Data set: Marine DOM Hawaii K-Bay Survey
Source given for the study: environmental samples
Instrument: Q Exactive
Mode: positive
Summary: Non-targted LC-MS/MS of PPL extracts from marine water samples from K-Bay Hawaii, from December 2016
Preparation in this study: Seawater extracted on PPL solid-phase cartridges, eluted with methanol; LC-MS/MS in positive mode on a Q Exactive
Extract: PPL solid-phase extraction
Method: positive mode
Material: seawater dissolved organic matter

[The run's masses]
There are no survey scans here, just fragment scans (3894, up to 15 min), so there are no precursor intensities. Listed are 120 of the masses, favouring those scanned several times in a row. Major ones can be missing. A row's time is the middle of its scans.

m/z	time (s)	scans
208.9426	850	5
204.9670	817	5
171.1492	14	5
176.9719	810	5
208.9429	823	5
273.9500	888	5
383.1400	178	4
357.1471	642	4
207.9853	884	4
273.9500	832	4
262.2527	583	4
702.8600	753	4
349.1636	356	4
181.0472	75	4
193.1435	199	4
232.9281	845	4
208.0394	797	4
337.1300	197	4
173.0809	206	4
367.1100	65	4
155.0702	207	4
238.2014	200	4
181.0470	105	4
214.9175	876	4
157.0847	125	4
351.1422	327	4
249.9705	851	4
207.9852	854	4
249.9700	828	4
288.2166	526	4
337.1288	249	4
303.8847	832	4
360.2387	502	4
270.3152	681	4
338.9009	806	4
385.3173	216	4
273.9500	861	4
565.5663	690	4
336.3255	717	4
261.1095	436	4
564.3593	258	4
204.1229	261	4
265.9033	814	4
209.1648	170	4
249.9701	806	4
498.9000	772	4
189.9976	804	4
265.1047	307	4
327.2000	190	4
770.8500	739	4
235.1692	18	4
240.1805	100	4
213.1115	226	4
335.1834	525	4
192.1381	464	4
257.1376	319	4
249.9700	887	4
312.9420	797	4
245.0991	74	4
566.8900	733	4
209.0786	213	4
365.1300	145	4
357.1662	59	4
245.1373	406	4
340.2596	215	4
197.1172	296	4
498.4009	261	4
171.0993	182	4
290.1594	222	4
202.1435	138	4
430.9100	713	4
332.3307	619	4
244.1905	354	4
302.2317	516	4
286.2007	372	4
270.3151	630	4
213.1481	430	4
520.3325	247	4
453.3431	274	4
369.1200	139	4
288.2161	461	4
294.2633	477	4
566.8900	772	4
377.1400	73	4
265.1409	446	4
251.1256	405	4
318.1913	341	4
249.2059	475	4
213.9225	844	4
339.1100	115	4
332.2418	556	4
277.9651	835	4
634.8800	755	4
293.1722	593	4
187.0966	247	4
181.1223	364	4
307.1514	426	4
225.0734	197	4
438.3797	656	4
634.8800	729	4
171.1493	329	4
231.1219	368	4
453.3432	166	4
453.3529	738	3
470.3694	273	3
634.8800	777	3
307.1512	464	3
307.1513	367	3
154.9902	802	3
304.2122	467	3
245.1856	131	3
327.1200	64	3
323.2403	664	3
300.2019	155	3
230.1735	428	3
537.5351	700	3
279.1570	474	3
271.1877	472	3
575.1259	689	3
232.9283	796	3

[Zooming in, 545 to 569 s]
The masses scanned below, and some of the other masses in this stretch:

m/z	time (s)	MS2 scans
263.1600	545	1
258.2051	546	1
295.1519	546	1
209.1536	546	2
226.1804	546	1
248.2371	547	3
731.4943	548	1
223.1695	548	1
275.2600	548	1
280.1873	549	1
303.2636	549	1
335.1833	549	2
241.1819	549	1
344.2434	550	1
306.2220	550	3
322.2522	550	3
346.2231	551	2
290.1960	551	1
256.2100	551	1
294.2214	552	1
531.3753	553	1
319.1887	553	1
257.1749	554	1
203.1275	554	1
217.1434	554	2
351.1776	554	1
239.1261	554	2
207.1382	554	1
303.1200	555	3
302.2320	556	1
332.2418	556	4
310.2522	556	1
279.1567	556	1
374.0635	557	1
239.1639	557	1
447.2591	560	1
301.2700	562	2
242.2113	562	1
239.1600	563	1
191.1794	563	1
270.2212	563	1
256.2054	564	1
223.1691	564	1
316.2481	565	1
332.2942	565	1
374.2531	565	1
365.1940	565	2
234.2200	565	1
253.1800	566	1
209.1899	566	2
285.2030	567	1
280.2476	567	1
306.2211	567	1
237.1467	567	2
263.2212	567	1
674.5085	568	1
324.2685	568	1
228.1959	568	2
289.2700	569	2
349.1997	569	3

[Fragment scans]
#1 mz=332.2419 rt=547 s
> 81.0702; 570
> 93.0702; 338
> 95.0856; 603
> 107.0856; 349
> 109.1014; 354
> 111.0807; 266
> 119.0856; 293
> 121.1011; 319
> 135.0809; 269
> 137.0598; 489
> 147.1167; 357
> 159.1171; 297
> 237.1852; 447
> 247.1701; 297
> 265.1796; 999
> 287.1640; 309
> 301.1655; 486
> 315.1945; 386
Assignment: Small ions: 159.1171 C12H15+, 147.1167 C11H15+, 121.1011 C9H13+, 119.0856 C9H11+, 111.0807 C7H11O+, 109.1014 C8H13+, 107.0856 C8H11+, 95.0856 C7H11+, 93.0702 C7H9+, 81.0702 C6H9+. Formula candidates: C17H34NO5+ 0.23. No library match.

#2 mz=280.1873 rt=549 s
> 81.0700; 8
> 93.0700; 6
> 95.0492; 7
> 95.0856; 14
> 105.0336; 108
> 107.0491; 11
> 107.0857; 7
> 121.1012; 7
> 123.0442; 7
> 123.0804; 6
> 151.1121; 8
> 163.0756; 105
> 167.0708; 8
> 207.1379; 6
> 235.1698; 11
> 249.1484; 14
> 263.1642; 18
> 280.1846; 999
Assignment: Small ions: 95.0856 C7H11+, 81.0700 C6H9+. Formula: undetermined. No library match.

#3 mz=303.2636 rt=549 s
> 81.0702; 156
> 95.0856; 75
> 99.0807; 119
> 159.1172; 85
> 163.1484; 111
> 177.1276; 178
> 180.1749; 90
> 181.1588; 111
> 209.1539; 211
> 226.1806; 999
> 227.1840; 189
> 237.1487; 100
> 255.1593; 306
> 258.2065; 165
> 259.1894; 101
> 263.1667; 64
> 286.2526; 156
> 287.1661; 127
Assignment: Tentatively Gly-C14:0, CCCCCCCCCCCCCC(=O)NCC(=O)O or a related isomer (C16H31NO3, [M+NH4]+). (p = 0.59).
Candidates for C16H31NO3 [M+NH4]+, with the chance of each:
Gly-C14:0, CCCCCCCCCCCCCC(=O)NCC(=O)O: 0.32
not listed: 0.68
Peak assignments:
m/z 81.0702 C6H9+
m/z 95.0856 C7H11+
m/z 99.0807 C6H11O+
m/z 159.1172 C12H15+
m/z 163.1484 C12H19+
m/z 226.1806 C13H24NO2+
m/z 258.2065 C14H28NO3+

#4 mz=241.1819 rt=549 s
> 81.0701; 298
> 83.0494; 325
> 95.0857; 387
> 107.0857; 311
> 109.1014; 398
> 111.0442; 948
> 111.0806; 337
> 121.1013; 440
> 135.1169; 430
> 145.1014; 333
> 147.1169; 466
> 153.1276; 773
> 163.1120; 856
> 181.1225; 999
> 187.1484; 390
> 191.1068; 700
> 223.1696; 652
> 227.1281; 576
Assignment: Small ions: 135.1169 C10H15+, 121.1013 C9H13+, 109.1014 C8H13+, 107.0857 C8H11+, 95.0857 C7H11+, 83.0494 C5H7O+, 81.0701 C6H9+. Formula: undetermined. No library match.

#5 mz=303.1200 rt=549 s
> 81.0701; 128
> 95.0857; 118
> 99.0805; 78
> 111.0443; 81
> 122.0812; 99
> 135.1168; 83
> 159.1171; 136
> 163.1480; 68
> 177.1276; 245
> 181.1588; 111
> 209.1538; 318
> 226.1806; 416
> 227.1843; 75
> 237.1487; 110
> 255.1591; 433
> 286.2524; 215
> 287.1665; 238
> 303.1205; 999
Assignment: Tentative composition C15H20NaO5+.

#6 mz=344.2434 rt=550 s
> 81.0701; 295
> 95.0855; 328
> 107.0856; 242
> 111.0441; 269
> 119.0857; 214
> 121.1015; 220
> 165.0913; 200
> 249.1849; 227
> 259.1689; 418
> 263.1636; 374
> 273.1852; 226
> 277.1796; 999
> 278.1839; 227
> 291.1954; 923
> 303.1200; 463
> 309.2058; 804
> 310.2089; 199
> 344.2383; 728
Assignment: Tentative composition C18H34NO5+. (p = 0.81).
Peak assignments:
m/z 81.0701 C6H9+
m/z 95.0855 C7H11+
m/z 107.0856 C8H11+
m/z 111.0441 C6H7O2+
m/z 119.0857 C9H11+
m/z 121.1015 C9H13+
m/z 165.0913 C10H13O2+
m/z 249.1849 C16H25O2+
m/z 259.1689 C17H23O2+
m/z 263.1636 C16H23O3+
m/z 273.1852 C18H25O2+
m/z 277.1796 C17H25O3+
m/z 291.1954 C18H27O3+
m/z 309.2058 C18H29O4+

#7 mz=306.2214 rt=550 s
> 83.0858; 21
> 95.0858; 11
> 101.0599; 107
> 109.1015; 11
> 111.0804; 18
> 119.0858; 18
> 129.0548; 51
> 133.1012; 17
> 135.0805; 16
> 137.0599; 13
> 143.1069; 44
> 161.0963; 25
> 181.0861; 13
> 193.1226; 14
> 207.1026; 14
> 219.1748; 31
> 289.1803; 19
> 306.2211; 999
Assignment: Small ions: 143.1069 C8H15O2+, 133.1012 C10H13+, 119.0858 C9H11+, 109.1015 C8H13+, 95.0858 C7H11+, 83.0858 C6H11+. Formula: undetermined. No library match.

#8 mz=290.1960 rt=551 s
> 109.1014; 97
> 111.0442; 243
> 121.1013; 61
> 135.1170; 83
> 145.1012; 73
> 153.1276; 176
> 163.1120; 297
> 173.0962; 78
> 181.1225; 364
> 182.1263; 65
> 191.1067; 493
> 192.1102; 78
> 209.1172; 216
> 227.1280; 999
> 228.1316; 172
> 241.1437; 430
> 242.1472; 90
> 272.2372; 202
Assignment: Level 3: related to the [M+NH4]+ ion of 4-Oxododecanedioic acid, O=C(O)CCCCCCCC(=O)CCC(=O)O, with +C2H4 (+28.0313 Da). Formula C14H24O5, [M+NH4]+. Treat the relationship as a lead only.
Peak assignments:
m/z 109.1014 C8H13+
m/z 111.0442 C6H7O2+
m/z 121.1013 C9H13+
m/z 135.1170 C10H15+
m/z 145.1012 C11H13+
m/z 153.1276 C10H17O+
m/z 163.1120 C11H15O+
m/z 173.0962 C12H13O+
m/z 181.1225 C11H17O2+
m/z 191.1067 C12H15O2+
m/z 209.1172 C12H17O3+
m/z 227.1280 C12H19O4+

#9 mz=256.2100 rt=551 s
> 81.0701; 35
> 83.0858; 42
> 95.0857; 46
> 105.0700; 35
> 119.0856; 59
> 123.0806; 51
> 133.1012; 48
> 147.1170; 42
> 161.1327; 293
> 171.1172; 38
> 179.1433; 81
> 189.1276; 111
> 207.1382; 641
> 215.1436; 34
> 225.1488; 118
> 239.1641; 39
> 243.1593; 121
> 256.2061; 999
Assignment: Small ions: 95.0857 C7H11+, 83.0858 C6H11+, 81.0701 C6H9+. Formula: undetermined. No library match.

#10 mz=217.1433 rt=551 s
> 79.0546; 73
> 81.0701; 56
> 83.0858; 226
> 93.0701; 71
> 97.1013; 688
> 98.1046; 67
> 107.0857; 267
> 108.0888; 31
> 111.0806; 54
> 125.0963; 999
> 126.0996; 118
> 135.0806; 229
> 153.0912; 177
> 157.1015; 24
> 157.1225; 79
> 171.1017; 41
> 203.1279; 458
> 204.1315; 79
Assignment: Likely Dimethyl azelate, COC(=O)CCCCCCCC(=O)OC (C11H20O4, [M+H]+). (p = 0.71).
Candidates for C11H20O4 [M+H]+, with the chance of each:
Dimethyl azelate, COC(=O)CCCCCCCC(=O)OC: 0.71
10-Methoxy-10-oxodecanoic acid, COC(=O)CCCCCCCCC(=O)O: 0.04
not listed: 0.25
Peak assignments:
m/z 79.0546 C6H7+
m/z 81.0701 C6H9+
m/z 83.0858 C6H11+
m/z 93.0701 C7H9+
m/z 97.1013 C7H13+
m/z 107.0857 C8H11+
m/z 111.0806 C7H11O+
m/z 125.0963 C8H13O+
m/z 135.0806 C9H11O+
m/z 153.0912 C9H13O2+
m/z 157.1225 C9H17O2+ from *CCCCCCCC(=O)OC
m/z 171.1017 C9H15O3+
m/z 203.1279 C10H19O4+

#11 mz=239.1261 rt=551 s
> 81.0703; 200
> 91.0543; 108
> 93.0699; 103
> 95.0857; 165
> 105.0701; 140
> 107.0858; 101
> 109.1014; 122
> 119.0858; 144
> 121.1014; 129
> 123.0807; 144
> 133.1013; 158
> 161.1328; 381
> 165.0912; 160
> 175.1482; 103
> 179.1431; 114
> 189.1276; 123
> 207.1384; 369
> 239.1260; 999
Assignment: Comes out with scan 10, and together they fit one molecule, C11H20O4, as [M+H]+ there and [M+Na]+ here. So this ion is probably C11H20NaO4+.
Peak assignments:
m/z 81.0703 C6H9+
m/z 91.0543 C7H7+
m/z 93.0699 C7H9+
m/z 95.0857 C7H11+
m/z 105.0701 C8H9+
m/z 107.0858 C8H11+
m/z 109.1014 C8H13+
m/z 119.0858 C9H11+
m/z 121.1014 C9H13+
m/z 123.0807 C8H11O+
m/z 133.1013 C10H13+
m/z 165.0912 C10H13O2+
m/z 239.1260 C11H20NaO4+ (precursor)

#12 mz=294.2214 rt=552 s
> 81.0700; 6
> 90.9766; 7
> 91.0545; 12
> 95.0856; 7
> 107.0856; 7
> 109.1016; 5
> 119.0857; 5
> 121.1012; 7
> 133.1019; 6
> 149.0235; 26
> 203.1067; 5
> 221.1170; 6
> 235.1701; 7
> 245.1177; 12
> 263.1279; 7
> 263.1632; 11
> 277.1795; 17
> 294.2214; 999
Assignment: Small ions: 133.1019 C10H13+, 121.1012 C9H13+, 119.0857 C9H11+, 109.1016 C8H13+, 107.0856 C8H11+, 95.0856 C7H11+, 91.0545 C7H7+, 81.0700 C6H9+. Commonly read as 91.0545 (benzyl or tropylium), though other structures fit. Formula: undetermined. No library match.

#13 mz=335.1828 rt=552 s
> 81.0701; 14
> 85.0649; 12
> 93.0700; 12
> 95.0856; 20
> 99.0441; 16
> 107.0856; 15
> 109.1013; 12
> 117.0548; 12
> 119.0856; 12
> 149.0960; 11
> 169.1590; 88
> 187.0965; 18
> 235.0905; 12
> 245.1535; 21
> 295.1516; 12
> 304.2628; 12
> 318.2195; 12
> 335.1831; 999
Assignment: Tentative composition C17H28NaO5+. (p = 0.69).
Candidates for C17H28O5 [M+Na]+, with the chance of each:
Arteether, CCOC1OC2OC3(C)CCC4C(C)CCC(C1C)C24OO3: 0.32
not listed: 0.68
Peak assignments:
m/z 81.0701 C6H9+
m/z 85.0649 C5H9O+
m/z 93.0700 C7H9+
m/z 95.0856 C7H11+
m/z 99.0441 C5H7O2+
m/z 107.0856 C8H11+
m/z 109.1013 C8H13+
m/z 117.0548 C5H9O3+
m/z 119.0856 C9H11+
m/z 149.0960 C10H13O+
m/z 169.1590 C11H21O+
m/z 187.0965 C9H15O4+
m/z 245.1535 C16H21O2+
m/z 295.1516 C14H24NaO5+
m/z 335.1831 C17H28NaO5+ (precursor)

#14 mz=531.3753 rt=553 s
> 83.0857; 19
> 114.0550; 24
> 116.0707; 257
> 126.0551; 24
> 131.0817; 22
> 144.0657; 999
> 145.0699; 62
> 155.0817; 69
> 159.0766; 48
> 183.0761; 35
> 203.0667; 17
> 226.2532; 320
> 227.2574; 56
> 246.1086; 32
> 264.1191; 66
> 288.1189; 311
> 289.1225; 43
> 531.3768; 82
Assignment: Small ions: 144.0657 C6H10NO3+, 116.0707 C5H10NO2+. Formula: undetermined. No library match.

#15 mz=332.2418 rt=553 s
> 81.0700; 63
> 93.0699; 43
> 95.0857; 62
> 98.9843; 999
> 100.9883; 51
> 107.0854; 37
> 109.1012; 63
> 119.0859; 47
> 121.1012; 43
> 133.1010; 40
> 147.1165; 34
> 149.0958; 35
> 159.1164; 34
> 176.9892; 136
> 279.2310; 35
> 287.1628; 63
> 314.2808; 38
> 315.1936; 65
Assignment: Small ions: 109.1012 C8H13+, 95.0857 C7H11+, 81.0700 C6H9+. Formula: undetermined. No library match.

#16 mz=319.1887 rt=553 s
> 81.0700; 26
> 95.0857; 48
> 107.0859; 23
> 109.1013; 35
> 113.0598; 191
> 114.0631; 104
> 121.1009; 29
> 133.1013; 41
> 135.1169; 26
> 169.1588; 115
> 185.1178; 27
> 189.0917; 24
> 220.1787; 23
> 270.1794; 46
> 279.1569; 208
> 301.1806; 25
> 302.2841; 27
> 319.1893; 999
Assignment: Tentative composition C19H27O4+. This scan alone may not settle the call. (p = 0.83).
Candidates for C19H26O4 [M+H]+, with the chance of each:
CC12CCC3C(CCC4=C(O)C(=O)CCC43C)C1CCC(=O)O2: 0.12
CC12CCC3C(CCC4=C(O)C(=O)CCC43C)C1CC(=O)OC2: 0.09
CC12CCC3(O)C(CCC4=C(O)C(=O)CCC43C)C1CCC2=O: 0.08
CC12CCC3C(CC(=O)C4(O)CC(=O)CCC34C)C1CCC2=O: 0.06
CC1CCC2C(C)CC3C4C(C)(C)OC(=O)C4(C)C(=O)C23C1=O: 0.04
not listed: 0.61
Peak assignments:
m/z 81.0700 C6H9+
m/z 95.0857 C7H11+
m/z 107.0859 C8H11+
m/z 109.1013 C8H13+
m/z 113.0598 C6H9O2+
m/z 121.1009 C9H13+
m/z 133.1013 C10H13+
m/z 135.1169 C10H15+
m/z 169.1588 C11H21O+
m/z 185.1178 C10H17O3+
m/z 189.0917 C12H13O2+
m/z 301.1806 C19H25O3+
m/z 319.1893 C19H27O4+ (precursor)

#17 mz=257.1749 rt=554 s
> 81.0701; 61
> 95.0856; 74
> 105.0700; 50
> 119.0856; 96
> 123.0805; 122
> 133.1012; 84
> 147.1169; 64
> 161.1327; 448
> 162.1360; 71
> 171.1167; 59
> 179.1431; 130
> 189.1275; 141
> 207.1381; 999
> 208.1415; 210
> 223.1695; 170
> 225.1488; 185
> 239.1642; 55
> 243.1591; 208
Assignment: C14H25O4+; most likely C14H24O4 as [M+H]+. No structure assigned. (p = 0.94).
Peak assignments:
m/z 81.0701 C6H9+
m/z 95.0856 C7H11+
m/z 105.0700 C8H9+
m/z 119.0856 C9H11+
m/z 123.0805 C8H11O+
m/z 133.1012 C10H13+
m/z 147.1169 C11H15+
m/z 161.1327 C12H17+
m/z 171.1167 C13H15+
m/z 179.1431 C12H19O+
m/z 189.1275 C13H17O+
m/z 207.1381 C13H19O2+
m/z 225.1488 C13H21O3+
m/z 239.1642 C14H23O3+
m/z 243.1591 C13H23O4+

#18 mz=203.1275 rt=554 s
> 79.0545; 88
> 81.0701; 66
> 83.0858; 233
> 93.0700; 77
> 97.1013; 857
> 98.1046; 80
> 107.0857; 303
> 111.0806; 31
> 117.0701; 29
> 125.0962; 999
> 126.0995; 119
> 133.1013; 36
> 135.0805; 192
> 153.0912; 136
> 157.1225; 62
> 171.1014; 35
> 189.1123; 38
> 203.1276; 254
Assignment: Ion formula C10H19O4+; adduct and structure open. May be an in-source fragment. (p = 1.00).
Peak assignments:
m/z 79.0545 C6H7+
m/z 81.0701 C6H9+
m/z 83.0858 C6H11+
m/z 93.0700 C7H9+
m/z 97.1013 C7H13+
m/z 107.0857 C8H11+
m/z 125.0962 C8H13O+
m/z 135.0805 C9H11O+
m/z 153.0912 C9H13O2+
m/z 157.1225 C9H17O2+
m/z 203.1276 C10H19O4+ (precursor)

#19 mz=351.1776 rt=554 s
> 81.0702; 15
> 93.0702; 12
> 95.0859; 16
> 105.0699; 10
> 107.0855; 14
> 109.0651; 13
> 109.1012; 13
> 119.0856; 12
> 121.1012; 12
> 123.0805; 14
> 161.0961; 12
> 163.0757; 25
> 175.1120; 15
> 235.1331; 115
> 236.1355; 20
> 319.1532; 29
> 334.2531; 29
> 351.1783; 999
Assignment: Tentative composition C17H28NaO6+. This ion alone may not settle the call. (p = 0.65).
Peak assignments:
m/z 81.0702 C6H9+
m/z 93.0702 C7H9+
m/z 95.0859 C7H11+
m/z 105.0699 C8H9+
m/z 107.0855 C8H11+
m/z 109.0651 C7H9O+
m/z 109.1012 C8H13+
m/z 119.0856 C9H11+
m/z 121.1012 C9H13+
m/z 123.0805 C8H11O+
m/z 161.0961 C11H13O+
m/z 163.0757 C10H11O2+
m/z 175.1120 C12H15O+
m/z 235.1331 C14H19O3+
m/z 319.1532 C16H24NaO5+
m/z 351.1783 C17H28NaO6+ (precursor)

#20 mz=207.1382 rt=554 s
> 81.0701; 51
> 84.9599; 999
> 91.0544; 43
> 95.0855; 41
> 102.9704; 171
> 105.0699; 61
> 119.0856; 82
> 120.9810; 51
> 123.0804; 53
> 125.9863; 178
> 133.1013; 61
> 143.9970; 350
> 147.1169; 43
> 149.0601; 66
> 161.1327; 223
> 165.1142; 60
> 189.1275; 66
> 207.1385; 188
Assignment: C13H19O2+; most likely C13H18O2 as [M+H]+. No structure assigned. Much of the strong signal is not assigned to this ion.

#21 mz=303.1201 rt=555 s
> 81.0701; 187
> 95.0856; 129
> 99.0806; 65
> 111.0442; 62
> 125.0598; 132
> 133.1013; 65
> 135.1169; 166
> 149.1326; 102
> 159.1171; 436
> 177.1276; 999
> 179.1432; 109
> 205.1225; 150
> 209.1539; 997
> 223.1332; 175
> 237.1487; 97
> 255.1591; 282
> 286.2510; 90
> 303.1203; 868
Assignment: Tentative composition C15H20NaO5+. (p = 0.73).
Peak assignments:
m/z 81.0701 C6H9+
m/z 95.0856 C7H11+
m/z 99.0806 C6H11O+
m/z 111.0442 C6H7O2+
m/z 125.0598 C7H9O2+
m/z 133.1013 C10H13+
m/z 135.1169 C10H15+
m/z 149.1326 C11H17+
m/z 159.1171 C12H15+
m/z 177.1276 C12H17O+
m/z 179.1432 C12H19O+
m/z 205.1225 C13H17O2+
m/z 223.1332 C13H19O3+
m/z 303.1203 C15H20NaO5+ (precursor)

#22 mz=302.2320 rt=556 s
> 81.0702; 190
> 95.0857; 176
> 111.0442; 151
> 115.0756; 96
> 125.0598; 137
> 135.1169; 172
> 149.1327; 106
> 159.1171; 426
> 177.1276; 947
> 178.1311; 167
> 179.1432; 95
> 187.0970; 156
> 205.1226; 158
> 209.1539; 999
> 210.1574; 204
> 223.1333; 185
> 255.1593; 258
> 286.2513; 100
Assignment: Tentative composition C16H32NO4+. (p = 0.80).
Peak assignments:
m/z 81.0702 C6H9+
m/z 95.0857 C7H11+
m/z 111.0442 C6H7O2+
m/z 115.0756 C6H11O2+
m/z 125.0598 C7H9O2+
m/z 135.1169 C10H15+
m/z 149.1327 C11H17+
m/z 159.1171 C12H15+
m/z 187.0970 C9H15O4+
m/z 209.1539 C13H21O2+

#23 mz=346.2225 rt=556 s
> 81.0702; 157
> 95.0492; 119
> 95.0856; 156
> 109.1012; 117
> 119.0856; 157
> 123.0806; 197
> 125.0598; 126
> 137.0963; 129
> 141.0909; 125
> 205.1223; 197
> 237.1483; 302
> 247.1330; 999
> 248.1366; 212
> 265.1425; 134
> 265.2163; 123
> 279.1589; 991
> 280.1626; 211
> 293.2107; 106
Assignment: C17H32NO6+; most likely C17H28O6 as [M+NH4]+. No structure assigned. (p = 0.89).
Peak assignments:
m/z 81.0702 C6H9+
m/z 95.0492 C6H7O+
m/z 95.0856 C7H11+
m/z 109.1012 C8H13+
m/z 119.0856 C9H11+
m/z 123.0806 C8H11O+
m/z 125.0598 C7H9O2+
m/z 137.0963 C9H13O+
m/z 141.0909 C8H13O2+
m/z 237.1483 C14H21O3+
m/z 247.1330 C15H19O3+
m/z 265.1425 C15H21O4+
m/z 279.1589 C16H23O4+

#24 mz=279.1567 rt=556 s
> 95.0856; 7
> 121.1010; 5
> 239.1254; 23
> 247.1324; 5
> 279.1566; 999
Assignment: Appears at about the same time as scan 17, and the two masses fit one molecule, C14H24O4, as [M+H]+ there and [M+Na]+ here. That would make the ion C14H24NaO4+.
Candidates for C14H24O4 [M+Na]+, with the chance of each:
CC(=O)OC1CC(C(C)C)C(OC(C)=O)CC1C: 0.05
(2-acetyloxy-6-methyl-3-propan-2-ylcyclohexyl) acetate, CC(=O)OC1C(C)CCC(C(C)C)C1OC(C)=O: 0.05
COC1(OC)CCC2=C(C)C(O)CCC2(CO)C1: 0.04
not listed: 0.86
Peak assignments:
m/z 95.0856 C7H11+
m/z 121.1010 C9H13+
m/z 239.1254 C11H20NaO4+
m/z 279.1566 C14H24NaO4+ (precursor)

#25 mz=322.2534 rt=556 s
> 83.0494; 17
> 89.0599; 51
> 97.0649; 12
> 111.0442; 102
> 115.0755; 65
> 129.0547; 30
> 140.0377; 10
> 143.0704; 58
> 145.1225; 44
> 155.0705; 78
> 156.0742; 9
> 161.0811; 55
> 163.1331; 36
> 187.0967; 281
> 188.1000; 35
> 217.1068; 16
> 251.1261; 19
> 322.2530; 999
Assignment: Small ions: 89.0599 C4H9O2+, 83.0494 C5H7O+. Commonly read as 89.0599 (polyethylene glycol unit), though other structures fit. Formula: undetermined. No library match.

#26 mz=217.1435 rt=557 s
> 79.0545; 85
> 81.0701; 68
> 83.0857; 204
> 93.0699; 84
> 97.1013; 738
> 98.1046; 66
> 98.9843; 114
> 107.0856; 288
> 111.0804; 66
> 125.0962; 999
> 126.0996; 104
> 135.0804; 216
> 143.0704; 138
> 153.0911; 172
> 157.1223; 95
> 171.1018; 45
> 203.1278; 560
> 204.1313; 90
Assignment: Likely Dimethyl azelate, COC(=O)CCCCCCCC(=O)OC (C11H20O4, [M+H]+). (p = 0.70).
Candidates for C11H20O4 [M+H]+, with the chance of each:
Dimethyl azelate, COC(=O)CCCCCCCC(=O)OC: 0.70
10-Methoxy-10-oxodecanoic acid, COC(=O)CCCCCCCCC(=O)O: 0.04
not listed: 0.26
Peak assignments:
m/z 79.0545 C6H7+
m/z 81.0701 C6H9+
m/z 83.0857 C6H11+
m/z 93.0699 C7H9+
m/z 97.1013 C7H13+
m/z 107.0856 C8H11+
m/z 111.0804 C7H11O+
m/z 125.0962 C8H13O+
m/z 135.0804 C9H11O+
m/z 143.0704 C7H11O3+
m/z 153.0911 C9H13O2+
m/z 157.1223 C9H17O2+ from *CCCCCCCC(=O)OC
m/z 171.1018 C9H15O3+
m/z 203.1278 C10H19O4+

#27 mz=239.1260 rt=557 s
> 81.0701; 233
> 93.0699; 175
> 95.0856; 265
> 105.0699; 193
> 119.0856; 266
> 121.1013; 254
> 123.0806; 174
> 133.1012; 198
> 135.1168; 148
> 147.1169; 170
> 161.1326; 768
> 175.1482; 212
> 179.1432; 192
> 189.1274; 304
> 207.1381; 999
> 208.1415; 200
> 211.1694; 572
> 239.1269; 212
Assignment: Elutes with scan 10, and the two masses fit one molecule, C11H20O4, as [M+H]+ there and [M+Na]+ here. That would make the ion C11H20NaO4+.

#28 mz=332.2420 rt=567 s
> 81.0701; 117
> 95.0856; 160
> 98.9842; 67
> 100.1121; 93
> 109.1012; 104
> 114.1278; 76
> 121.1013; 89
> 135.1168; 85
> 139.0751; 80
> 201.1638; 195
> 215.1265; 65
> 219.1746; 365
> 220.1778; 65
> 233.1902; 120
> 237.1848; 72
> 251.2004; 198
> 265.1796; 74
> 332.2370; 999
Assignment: Small ions: 135.1168 C10H15+, 121.1013 C9H13+, 114.1278 C7H16N+, 109.1012 C8H13+, 100.1121 C6H14N+, 95.0856 C7H11+, 81.0701 C6H9+. Formula candidates: C17H34NO5+ 0.34. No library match.

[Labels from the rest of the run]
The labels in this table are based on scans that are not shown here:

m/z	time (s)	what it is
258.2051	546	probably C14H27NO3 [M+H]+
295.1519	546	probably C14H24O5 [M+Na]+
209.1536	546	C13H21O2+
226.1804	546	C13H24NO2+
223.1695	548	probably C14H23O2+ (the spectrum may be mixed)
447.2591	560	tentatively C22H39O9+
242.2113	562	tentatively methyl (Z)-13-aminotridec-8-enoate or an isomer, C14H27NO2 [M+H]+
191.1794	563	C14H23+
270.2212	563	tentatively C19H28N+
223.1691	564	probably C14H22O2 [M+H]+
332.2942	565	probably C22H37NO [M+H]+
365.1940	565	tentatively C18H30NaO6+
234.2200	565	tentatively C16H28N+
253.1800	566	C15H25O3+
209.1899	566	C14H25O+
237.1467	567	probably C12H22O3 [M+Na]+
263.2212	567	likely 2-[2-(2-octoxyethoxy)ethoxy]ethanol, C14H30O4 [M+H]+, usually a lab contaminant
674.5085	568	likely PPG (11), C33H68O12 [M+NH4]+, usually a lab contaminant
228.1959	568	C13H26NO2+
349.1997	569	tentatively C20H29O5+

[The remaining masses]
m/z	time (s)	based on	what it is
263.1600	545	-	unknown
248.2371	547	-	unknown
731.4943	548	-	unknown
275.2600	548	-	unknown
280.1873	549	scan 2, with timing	probably [M+Na]+ of the molecule that gives 258.2051 (C14H27NO3)
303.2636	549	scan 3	tentatively Gly-C14:0 or an isomer, C16H31NO3 [M+NH4]+
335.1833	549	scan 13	tentatively C17H28NaO5+
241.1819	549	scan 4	unknown
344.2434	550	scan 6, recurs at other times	tentatively C18H34NO5+ (perhaps background, or a peak's tail)
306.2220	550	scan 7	unknown
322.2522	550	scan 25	unknown
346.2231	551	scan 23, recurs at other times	probably C17H28O6 [M+NH4]+ (perhaps background, or a peak's tail)
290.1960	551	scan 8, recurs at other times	probably C14H24O5 [M+NH4]+ (perhaps background, or a peak's tail)
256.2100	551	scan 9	unknown
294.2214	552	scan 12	unknown
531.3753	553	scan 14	unknown
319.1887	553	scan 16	tentatively C19H27O4+
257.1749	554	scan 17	probably C14H24O4 [M+H]+
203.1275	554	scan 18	C10H19O4+
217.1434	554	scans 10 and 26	likely Dimethyl azelate, C11H20O4 [M+H]+
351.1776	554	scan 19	tentatively C17H28NaO6+
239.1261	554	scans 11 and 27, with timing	probably [M+Na]+ of the molecule that gives 217.1434 (likely Dimethyl azelate)
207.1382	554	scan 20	probably C13H18O2 [M+H]+ (the spectrum may be mixed)
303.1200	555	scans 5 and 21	tentatively C15H20NaO5+
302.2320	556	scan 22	tentatively C16H32NO4+
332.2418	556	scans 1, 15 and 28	unknown
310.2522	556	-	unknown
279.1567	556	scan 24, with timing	probably [M+Na]+ of the molecule that gives 257.1749 (C14H24O4)
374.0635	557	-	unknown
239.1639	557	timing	probably [M+H-H2O]+ of the molecule that gives 257.1749 (C14H24O4)
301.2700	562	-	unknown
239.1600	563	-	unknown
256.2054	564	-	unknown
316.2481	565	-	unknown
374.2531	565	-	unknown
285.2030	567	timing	probably [M+Na]+ of the molecule that gives 263.2212 (likely 2-[2-(2-octoxyethoxy)ethoxy]ethanol), usually a lab contaminant
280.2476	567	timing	probably [M+NH4]+ of the molecule that gives 263.2212 (likely 2-[2-(2-octoxyethoxy)ethoxy]ethanol), usually a lab contaminant
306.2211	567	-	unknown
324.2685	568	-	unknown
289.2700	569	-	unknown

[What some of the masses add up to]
- At 546 s, 2 masses probably come from one molecule, C14H27NO3: 258.2051 [M+H]+ and 280.1873 [M+Na]+.
- At 554 s, 3 masses probably come from one molecule, C14H24O4: 257.1749 [M+H]+, 279.1567 [M+Na]+ and 239.1639 [M+H-H2O]+.
- At 554 s, 2 masses probably come from one molecule, likely Dimethyl azelate (C11H20O4): 217.1434 [M+H]+ and 239.1261 [M+Na]+.
- At 567 s, 3 masses probably come from one molecule, likely 2-[2-(2-octoxyethoxy)ethoxy]ethanol (C14H30O4), usually a lab contaminant: 263.2212 [M+H]+, 285.2030 [M+Na]+ and 280.2476 [M+NH4]+.